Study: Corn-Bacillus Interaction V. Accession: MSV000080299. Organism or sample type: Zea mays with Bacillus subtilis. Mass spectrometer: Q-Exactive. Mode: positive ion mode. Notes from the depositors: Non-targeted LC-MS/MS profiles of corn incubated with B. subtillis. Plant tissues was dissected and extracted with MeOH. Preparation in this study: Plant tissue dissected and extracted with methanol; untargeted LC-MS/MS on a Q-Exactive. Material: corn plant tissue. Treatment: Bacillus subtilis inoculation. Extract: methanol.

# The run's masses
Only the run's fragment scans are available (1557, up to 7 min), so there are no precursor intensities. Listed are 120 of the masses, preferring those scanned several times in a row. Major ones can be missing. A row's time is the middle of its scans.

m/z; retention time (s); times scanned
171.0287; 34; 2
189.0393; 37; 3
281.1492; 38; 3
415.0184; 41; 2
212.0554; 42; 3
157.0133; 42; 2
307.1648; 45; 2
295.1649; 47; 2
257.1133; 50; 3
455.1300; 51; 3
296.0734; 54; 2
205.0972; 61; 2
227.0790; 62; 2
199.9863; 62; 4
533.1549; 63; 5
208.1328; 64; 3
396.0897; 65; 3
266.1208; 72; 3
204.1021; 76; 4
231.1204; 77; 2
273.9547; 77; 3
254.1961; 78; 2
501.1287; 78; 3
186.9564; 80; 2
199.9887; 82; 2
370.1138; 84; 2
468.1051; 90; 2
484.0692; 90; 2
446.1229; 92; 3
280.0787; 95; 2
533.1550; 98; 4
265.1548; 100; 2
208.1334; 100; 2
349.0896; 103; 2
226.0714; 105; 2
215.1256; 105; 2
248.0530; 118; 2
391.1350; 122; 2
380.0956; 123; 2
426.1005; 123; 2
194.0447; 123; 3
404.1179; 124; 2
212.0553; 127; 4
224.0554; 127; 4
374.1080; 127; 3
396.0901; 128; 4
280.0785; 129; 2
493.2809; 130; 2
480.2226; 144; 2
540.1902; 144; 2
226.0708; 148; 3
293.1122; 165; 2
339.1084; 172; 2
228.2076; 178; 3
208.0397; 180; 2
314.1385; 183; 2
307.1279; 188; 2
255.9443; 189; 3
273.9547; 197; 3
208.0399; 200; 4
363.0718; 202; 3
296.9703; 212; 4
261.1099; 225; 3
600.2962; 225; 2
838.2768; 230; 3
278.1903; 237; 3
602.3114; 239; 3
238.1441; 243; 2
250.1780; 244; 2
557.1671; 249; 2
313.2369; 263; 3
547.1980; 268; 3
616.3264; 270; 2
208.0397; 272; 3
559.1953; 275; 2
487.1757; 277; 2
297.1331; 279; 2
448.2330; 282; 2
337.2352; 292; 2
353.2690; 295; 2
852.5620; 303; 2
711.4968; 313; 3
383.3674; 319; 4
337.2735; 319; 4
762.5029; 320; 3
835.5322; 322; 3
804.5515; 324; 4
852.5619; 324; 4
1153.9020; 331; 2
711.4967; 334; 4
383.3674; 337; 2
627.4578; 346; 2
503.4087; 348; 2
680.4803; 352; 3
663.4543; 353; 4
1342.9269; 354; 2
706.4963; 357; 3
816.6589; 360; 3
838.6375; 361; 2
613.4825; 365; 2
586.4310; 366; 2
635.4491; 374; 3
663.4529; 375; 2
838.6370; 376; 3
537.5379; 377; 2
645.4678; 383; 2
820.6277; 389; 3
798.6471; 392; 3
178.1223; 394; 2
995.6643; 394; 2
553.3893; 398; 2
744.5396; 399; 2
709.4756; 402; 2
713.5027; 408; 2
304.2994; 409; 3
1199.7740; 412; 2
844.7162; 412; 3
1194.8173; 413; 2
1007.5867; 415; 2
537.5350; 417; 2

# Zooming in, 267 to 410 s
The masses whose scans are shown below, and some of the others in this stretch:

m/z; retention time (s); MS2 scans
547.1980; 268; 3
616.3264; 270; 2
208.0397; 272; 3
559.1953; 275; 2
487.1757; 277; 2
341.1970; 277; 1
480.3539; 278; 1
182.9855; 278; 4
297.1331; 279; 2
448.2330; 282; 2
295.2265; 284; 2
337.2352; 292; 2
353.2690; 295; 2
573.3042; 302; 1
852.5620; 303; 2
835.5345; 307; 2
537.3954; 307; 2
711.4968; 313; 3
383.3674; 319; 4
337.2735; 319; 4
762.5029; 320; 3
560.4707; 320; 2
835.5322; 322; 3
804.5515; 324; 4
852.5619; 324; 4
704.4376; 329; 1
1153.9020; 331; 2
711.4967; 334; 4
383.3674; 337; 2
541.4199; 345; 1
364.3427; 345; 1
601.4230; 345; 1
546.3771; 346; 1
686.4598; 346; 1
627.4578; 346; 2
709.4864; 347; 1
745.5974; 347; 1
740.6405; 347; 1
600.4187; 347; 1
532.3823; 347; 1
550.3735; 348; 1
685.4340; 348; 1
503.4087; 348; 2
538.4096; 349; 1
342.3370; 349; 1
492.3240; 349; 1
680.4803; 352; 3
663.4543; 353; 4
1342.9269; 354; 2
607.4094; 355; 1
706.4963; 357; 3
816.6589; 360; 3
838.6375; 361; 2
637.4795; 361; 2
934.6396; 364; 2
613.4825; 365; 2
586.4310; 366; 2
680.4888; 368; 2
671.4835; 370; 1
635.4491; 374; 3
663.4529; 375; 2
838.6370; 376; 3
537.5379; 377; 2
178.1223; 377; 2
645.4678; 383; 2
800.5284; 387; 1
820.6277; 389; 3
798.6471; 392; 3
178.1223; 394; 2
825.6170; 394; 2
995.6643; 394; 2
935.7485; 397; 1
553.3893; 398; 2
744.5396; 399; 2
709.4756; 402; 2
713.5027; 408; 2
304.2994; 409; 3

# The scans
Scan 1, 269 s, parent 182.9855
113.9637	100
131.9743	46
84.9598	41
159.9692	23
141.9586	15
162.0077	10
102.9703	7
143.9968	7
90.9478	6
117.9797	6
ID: Reads as inorganic or metal-containing ion. Confidence 0.80.

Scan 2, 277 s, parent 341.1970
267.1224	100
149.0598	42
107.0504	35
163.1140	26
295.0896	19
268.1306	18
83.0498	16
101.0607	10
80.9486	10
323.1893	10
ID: Low-mass fragments fit 83.0498 C5H7O+. No formula scored well. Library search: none.

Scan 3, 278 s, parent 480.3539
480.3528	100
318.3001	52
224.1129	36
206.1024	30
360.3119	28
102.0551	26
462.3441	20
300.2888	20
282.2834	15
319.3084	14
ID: C24H50NO8+; most likely C24H49NO8 as [M+H]+. No structure assigned. A better scan would help confirm this. Confidence 0.90.
Peak assignments: 102.0551 = C4H8NO2+; 206.1024 = C8H16NO5+; 224.1129 = C8H18NO6+; 300.2888 = C18H38NO2+ loss of C6H12O6; 318.3001 = C18H40NO3+ loss of C6H10O5; 360.3119 = C20H42NO4+ loss of C4H8O4; 462.3441 = C24H48NO7+ loss of H2O; 480.3528 = precursor

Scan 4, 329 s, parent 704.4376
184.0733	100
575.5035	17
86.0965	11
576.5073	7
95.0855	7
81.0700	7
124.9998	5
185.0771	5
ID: Low-mass fragments fit 95.0855 C7H11+, 86.0965 C5H12N+, 81.0700 C6H9+. No formula scored well. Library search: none.

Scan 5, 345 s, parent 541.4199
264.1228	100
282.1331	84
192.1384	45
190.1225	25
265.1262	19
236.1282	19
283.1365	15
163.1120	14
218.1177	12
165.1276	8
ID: Low-mass fragments fit 165.1276 C11H17O+, 163.1120 C11H15O+. No formula scored well. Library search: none.

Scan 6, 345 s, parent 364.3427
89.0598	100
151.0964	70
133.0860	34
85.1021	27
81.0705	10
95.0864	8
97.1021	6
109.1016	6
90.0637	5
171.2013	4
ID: [M+NH4]+ of C20H42O4; a weak lead is 2-[2-(2-tetradecoxyethoxy)ethoxy]ethanol, CCCCCCCCCCCCCCOCCOCCOCCO or something close to it. Confidence 0.59. Likely class: Organooxygen compounds.
Peak assignments: 81.0705 = C6H9+; 85.1021 = C6H13+; 95.0864 = C7H11+; 97.1021 = C7H13+; 109.1016 = C8H13+; 151.0964 = C6H15O4+

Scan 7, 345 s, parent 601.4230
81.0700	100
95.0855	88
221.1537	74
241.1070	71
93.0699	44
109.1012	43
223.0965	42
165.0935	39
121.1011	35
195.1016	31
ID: Best ion formula, uncertain: C40H57O4+. A better scan would help confirm this. Confidence 0.79.
Peak assignments: 81.0700 = C6H9+; 93.0699 = C7H9+; 95.0855 = C7H11+; 109.1012 = C8H13+; 121.1011 = C9H13+; 195.1016 = C11H15O3+; 221.1537 = C14H21O2+; 223.0965 = C12H15O4+

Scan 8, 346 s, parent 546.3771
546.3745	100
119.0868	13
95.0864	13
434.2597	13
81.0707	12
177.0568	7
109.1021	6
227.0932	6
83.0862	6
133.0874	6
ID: Low-mass fragments fit 83.0862 C6H11+. No formula scored well. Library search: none.

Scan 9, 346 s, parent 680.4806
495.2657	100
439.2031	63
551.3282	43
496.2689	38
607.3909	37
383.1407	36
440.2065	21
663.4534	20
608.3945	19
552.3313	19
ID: [M+NH4]+ of C42H63O4P, probably Tris(2,4-di-tert-butylphenyl)phosphate, CC(C)(C)c1ccc(OP(=O)(Oc2ccc(C(C)(C)C)cc2C(C)(C)C)Oc2ccc(C(C)(C)C)cc2C(C)(C)C)c(C(C)(C)C)c1. Confidence 0.85. Likely class: Organic phosphoric acids and derivatives.
Peak assignments: 383.1407 = C22H24O4P+; 439.2031 = C26H32O4P+; 495.2657 = C30H40O4P+ loss of C12H27N; 551.3282 = C34H48O4P+ loss of C8H19N; 607.3909 = C38H56O4P+ loss of C4H11N; 663.4534 = C42H64O4P+ loss of NH3
Candidates for C42H63O4P [M+NH4]+, with the chance of each: 0.85 Tris(2,4-di-tert-butylphenyl)phosphate, CC(C)(C)c1ccc(OP(=O)(Oc2ccc(C(C)(C)C)cc2C(C)(C)C)Oc2ccc(C(C)(C)C)cc2C(C)(C)C)c(C(C)(C)C)c1; 0.15 something else

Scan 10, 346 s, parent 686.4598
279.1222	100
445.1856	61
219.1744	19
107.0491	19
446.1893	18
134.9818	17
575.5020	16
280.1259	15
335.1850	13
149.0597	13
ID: Best ion formula, uncertain: C40H64NO8+. Confidence 0.67.
Peak assignments: 107.0491 = C7H7O+; 149.0597 = C9H9O2+; 219.1744 = C15H23O+; 279.1222 = C15H19O5+; 335.1850 = C19H27O5+; 445.1856 = C24H29O8+
Candidates for C40H60O8 [M+NH4]+, with the chance of each: 0.15 CC(C)(C)c1cc(CCC(=O)OCC2(COC(=O)CCc3cc(C(C)(C)C)c(O)c(C(C)(C)C)c3)COCOC2)cc(C(C)(C)C)c1O (in silico); 0.85 something else

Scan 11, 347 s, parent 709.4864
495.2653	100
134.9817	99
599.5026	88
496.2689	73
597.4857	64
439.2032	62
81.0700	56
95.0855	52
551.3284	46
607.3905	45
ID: Low-mass fragments fit 95.0855 C7H11+, 81.0700 C6H9+. No formula scored well. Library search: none.

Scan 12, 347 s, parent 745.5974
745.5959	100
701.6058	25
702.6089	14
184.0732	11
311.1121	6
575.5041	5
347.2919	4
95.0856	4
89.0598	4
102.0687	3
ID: Neutral losses: CO2 to 701.6058. Low-mass fragments fit 95.0856 C7H11+, 89.0598 C4H9O2+. Often a marker: 89.0598 (polyethylene glycol unit); isomers are possible. No formula scored well. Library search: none.

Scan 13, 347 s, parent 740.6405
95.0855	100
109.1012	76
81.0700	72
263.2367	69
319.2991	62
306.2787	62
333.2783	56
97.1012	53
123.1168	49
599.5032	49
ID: Best ion formula, uncertain: C44H86NO7+. Confidence 0.63.
Peak assignments: 81.0700 = C6H9+; 95.0855 = C7H11+; 97.1012 = C7H13+; 109.1012 = C8H13+; 123.1168 = C9H15+; 263.2367 = C18H31O+; 306.2787 = C20H36NO+; 319.2991 = C22H39O+; 333.2783 = C22H37O2+

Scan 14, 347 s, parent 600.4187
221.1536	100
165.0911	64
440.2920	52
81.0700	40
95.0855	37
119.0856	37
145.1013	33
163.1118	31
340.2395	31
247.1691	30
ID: Low-mass fragments fit 163.1118 C11H15O+, 145.1013 C11H13+, 119.0856 C9H11+, 95.0855 C7H11+, 81.0700 C6H9+. Tentative formulas, best first: C36H59NO4P+ 0.08. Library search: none.

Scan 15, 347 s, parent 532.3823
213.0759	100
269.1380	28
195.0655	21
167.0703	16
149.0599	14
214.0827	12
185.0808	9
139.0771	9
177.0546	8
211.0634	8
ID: Best ion formula, uncertain: C26H55NNaO8+. Another ion of the same compound would help confirm this. Confidence 0.74.
Peak assignments: 149.0599 = C9H9O2+; 167.0703 = C9H11O3+; 177.0546 = C10H9O3+; 185.0808 = C9H13O4+; 195.0655 = C10H11O4+; 213.0759 = C10H13O5+; 214.0827 = C10H14O5+•; 269.1380 = C14H21O5+

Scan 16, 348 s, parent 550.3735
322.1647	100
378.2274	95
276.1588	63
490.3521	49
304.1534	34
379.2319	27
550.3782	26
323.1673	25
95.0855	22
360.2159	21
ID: Best ion formula, uncertain: C31H52NO7+. Confidence 0.82.
Peak assignments: 95.0855 = C7H11+; 276.1588 = C16H22NO3+; 304.1534 = C17H22NO4+; 322.1647 = C17H24NO5+; 360.2159 = C21H30NO4+ loss of C10H22O3; 378.2274 = C21H32NO5+ loss of C10H20O2; 490.3521 = C29H48NO5+ loss of C2H4O2; 550.3782 = precursor

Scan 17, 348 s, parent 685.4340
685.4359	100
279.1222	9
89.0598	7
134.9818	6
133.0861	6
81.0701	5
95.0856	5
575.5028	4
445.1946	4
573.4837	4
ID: Appears at about the same time as scan 9, and together they fit one molecule, C42H63O4P, as [M+NH4]+ there and [M+Na]+ here. So this ion is probably C42H63NaO4P+.

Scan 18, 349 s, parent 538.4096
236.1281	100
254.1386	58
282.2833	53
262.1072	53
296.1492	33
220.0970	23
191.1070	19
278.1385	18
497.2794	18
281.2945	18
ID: Ion formula C31H56NO6+; adduct and structure open. A better scan would help confirm this. Confidence 0.93.
Peak assignments: 191.1070 = C12H15O2+; 220.0970 = C12H14NO3+; 236.1281 = C13H18NO3+; 254.1386 = C13H20NO4+; 262.1072 = C14H16NO4+; 278.1385 = C15H20NO4+; 296.1492 = C15H22NO5+

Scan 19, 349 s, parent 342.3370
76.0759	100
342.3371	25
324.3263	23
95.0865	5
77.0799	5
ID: [M+H]+ of C21H43NO2; a weak lead is N-(2-hydroxypropyl)octadecanamide, CCCCCCCCCCCCCCCCCC(=O)NCC(C)O or something close to it. Confidence 0.58. Likely class: Fatty Acyls.
Peak assignments: 76.0759 = C3H10NO+; 95.0865 = C7H11+; 324.3263 = C21H42NO+ loss of H2O; 342.3371 = precursor

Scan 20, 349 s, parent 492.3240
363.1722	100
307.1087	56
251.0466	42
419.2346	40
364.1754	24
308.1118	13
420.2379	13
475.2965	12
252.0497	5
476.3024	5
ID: Tentatively bis(2,4-ditert-butylphenyl) hydrogen phosphate, CC(C)(C)c1ccc(OP(=O)(O)Oc2ccc(C(C)(C)C)cc2C(C)(C)C)c(C(C)(C)C)c1 (C28H43O4P, [M+NH4]+). Confidence 0.63. Likely class: Organic phosphoric acids and derivatives.
Peak assignments: 251.0466 = C12H12O4P+; 307.1087 = C16H20O4P+ loss of C12H27N; 363.1722 = C20H28O4P+ loss of C8H19N; 419.2346 = C24H36O4P+ loss of C4H11N; 475.2965 = C28H44O4P+ loss of NH3
Candidates for C28H43O4P [M+NH4]+, with the chance of each: 0.63 bis(2,4-ditert-butylphenyl) hydrogen phosphate, CC(C)(C)c1ccc(OP(=O)(O)Oc2ccc(C(C)(C)C)cc2C(C)(C)C)c(C(C)(C)C)c1; 0.04 bis(2,6-ditert-butylphenyl) hydrogen phosphate, CC(C)(C)c1cccc(C(C)(C)C)c1OP(=O)(O)Oc1c(C(C)(C)C)cccc1C(C)(C)C; 0.03 bis(3,5-ditert-butylphenyl) hydrogen phosphate, CC(C)(C)c1cc(OP(=O)(O)Oc2cc(C(C)(C)C)cc(C(C)(C)C)c2)cc(C(C)(C)C)c1; 0.30 something else

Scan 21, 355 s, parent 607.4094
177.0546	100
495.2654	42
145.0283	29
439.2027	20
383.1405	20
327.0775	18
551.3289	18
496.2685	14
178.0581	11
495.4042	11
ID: No formula scored well. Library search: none.

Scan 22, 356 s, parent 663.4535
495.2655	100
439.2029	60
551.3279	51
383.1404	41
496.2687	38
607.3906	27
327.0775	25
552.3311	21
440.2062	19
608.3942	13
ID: Comes out with scan 9, and together they fit one molecule, C42H63O4P, as [M+NH4]+ there and [M+H]+ here. Tris(2,4-di-tert-butylphenyl)phosphate, C42H63O4P, [M+H]+, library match (level 2). SMILES CC(C)(C)c1ccc(OP(=O)(Oc2ccc(C(C)(C)C)cc2C(C)(C)C)Oc2ccc(C(C)(C)C)cc2C(C)(C)C)c(C(C)(C)C)c1. (Organic phosphoric acids and derivatives).
Peak assignments: 327.0775 = C18H16O4P+; 383.1404 = C22H24O4P+; 439.2029 = C26H32O4P+; 495.2655 = C30H40O4P+ loss of C12H24; 551.3279 = C34H48O4P+ loss of C8H16; 607.3906 = C38H56O4P+ loss of C4H8

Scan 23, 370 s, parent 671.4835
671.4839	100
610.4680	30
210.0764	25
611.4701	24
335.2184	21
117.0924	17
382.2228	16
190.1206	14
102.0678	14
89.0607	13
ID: Ion formula C39H68NaO7+; adduct and structure open. A better scan would help confirm this.

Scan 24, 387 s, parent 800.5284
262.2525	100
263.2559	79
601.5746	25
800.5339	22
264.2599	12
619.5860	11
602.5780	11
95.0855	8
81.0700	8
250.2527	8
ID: Low-mass fragments fit 95.0855 C7H11+, 81.0700 C6H9+. No formula scored well. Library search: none.

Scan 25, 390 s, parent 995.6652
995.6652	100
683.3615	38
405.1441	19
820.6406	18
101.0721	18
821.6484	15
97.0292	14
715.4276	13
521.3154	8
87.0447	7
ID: Low-mass fragments fit 87.0447 C4H7O2+. No formula scored well. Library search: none.

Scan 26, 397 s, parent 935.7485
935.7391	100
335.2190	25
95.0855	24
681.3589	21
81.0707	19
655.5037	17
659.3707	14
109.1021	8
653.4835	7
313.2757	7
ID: Low-mass fragments fit 95.0855 C7H11+. No formula scored well. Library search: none.

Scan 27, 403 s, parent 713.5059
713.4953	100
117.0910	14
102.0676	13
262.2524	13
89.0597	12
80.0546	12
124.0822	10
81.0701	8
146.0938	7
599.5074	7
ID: Low-mass fragments fit 117.0910 C6H13O2+, 89.0597 C4H9O2+, 81.0701 C6H9+. Often a marker: 89.0597 (polyethylene glycol unit); isomers are possible. No formula scored well. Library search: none.

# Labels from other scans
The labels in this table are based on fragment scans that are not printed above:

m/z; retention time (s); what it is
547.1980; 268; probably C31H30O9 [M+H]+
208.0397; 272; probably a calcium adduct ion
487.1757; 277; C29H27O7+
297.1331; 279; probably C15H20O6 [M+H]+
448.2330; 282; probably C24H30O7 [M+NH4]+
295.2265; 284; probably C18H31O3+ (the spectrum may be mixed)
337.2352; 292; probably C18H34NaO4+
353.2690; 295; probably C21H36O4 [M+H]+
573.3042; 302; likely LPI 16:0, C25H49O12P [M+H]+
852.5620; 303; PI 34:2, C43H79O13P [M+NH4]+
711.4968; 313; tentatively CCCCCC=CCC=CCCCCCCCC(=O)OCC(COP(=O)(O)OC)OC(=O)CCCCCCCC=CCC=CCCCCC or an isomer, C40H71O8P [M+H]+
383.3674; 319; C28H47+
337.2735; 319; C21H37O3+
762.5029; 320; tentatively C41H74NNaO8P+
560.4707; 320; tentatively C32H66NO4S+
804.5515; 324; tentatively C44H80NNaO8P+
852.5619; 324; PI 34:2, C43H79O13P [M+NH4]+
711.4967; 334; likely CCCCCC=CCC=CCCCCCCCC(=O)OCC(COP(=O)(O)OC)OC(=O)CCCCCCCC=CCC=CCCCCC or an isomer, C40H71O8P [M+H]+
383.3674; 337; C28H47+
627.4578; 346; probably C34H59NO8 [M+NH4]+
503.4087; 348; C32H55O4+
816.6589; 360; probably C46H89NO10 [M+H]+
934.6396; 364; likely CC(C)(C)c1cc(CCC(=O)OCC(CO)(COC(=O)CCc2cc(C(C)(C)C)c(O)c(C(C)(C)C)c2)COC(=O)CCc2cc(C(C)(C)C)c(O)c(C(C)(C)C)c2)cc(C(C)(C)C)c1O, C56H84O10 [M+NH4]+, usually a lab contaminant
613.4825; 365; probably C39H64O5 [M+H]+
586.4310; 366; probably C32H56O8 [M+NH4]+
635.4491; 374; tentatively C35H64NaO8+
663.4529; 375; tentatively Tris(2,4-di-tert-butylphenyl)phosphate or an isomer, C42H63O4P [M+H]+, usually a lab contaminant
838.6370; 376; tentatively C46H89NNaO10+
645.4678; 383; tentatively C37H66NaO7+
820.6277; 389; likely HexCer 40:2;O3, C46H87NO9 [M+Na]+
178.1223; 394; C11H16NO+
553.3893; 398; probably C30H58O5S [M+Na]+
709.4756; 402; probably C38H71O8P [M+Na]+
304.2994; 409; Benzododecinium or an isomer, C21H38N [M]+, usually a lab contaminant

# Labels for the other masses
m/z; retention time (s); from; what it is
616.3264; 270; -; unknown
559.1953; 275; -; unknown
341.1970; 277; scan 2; unknown
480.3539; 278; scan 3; probably C24H49NO8 [M+H]+
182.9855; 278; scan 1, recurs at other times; probably an inorganic or metal-containing ion (perhaps background, or a peak's tail)
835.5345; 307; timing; probably [M+H]+ of the molecule that gives 852.5620 (PI 34:2)
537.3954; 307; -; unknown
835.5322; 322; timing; probably [M+H]+ of the molecule that gives 852.5619 (PI 34:2)
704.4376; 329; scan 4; unknown
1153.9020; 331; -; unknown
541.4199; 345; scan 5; unknown
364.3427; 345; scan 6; tentatively 2-[2-(2-tetradecoxyethoxy)ethoxy]ethanol or an isomer, C20H42O4 [M+NH4]+, usually a lab contaminant
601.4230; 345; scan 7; tentatively C40H57O4+
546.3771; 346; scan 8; unknown
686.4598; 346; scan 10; tentatively C40H64NO8+
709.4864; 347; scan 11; unknown
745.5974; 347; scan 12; unknown
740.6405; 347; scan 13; tentatively C44H86NO7+
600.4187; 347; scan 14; unknown
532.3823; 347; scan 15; tentatively C26H55NNaO8+
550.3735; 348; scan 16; tentatively C31H52NO7+
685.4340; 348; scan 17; tentatively C42H63NaO4P+
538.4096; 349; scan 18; probably C31H56NO6+
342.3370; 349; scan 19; tentatively N-(2-hydroxypropyl)octadecanamide or an isomer, C21H43NO2 [M+H]+
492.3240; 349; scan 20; tentatively bis(2,4-ditert-butylphenyl) hydrogen phosphate, C28H43O4P [M+NH4]+, usually a lab contaminant
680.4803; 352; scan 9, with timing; probably [M+NH4]+ of the molecule that gives 663.4543 (putatively Tris(2,4-di-tert-butylphenyl)phosphate), usually a lab contaminant
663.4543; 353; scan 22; putatively Tris(2,4-di-tert-butylphenyl)phosphate, C42H63O4P [M+H]+, usually a lab contaminant
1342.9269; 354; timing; probably [2M+NH4]+ of the molecule that gives 663.4543 (putatively Tris(2,4-di-tert-butylphenyl)phosphate), usually a lab contaminant
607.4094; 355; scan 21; unknown
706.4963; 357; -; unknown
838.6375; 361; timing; probably [M+Na]+ of the molecule that gives 816.6589 (C46H89NO10)
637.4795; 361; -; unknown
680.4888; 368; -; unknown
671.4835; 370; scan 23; probably C39H68NaO7+
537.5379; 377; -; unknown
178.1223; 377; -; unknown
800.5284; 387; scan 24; unknown
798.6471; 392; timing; probably [M+H]+ of the molecule that gives 820.6277 (likely HexCer 40:2;O3)
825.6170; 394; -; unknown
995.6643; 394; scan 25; unknown
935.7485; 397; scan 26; unknown
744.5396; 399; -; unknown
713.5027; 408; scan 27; unknown

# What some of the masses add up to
- At 303 s, 2 masses probably come from one molecule, PI 34:2 (C43H79O13P): 852.5620 [M+NH4]+ and 835.5345 [M+H]+.
- At 324 s, 2 masses probably come from one molecule, PI 34:2 (C43H79O13P): 852.5619 [M+NH4]+ and 835.5322 [M+H]+.
- At 353 s, 3 masses probably come from one molecule, putatively Tris(2,4-di-tert-butylphenyl)phosphate (C42H63O4P), usually a lab contaminant: 663.4543 [M+H]+, 680.4803 [M+NH4]+ and 1342.9269 [2M+NH4]+.
- At 360 s, 2 masses probably come from one molecule, C46H89NO10: 816.6589 [M+H]+ and 838.6375 [M+Na]+.
- At 389 s, 2 masses probably come from one molecule, likely HexCer 40:2;O3 (C46H87NO9): 820.6277 [M+Na]+ and 798.6471 [M+H]+.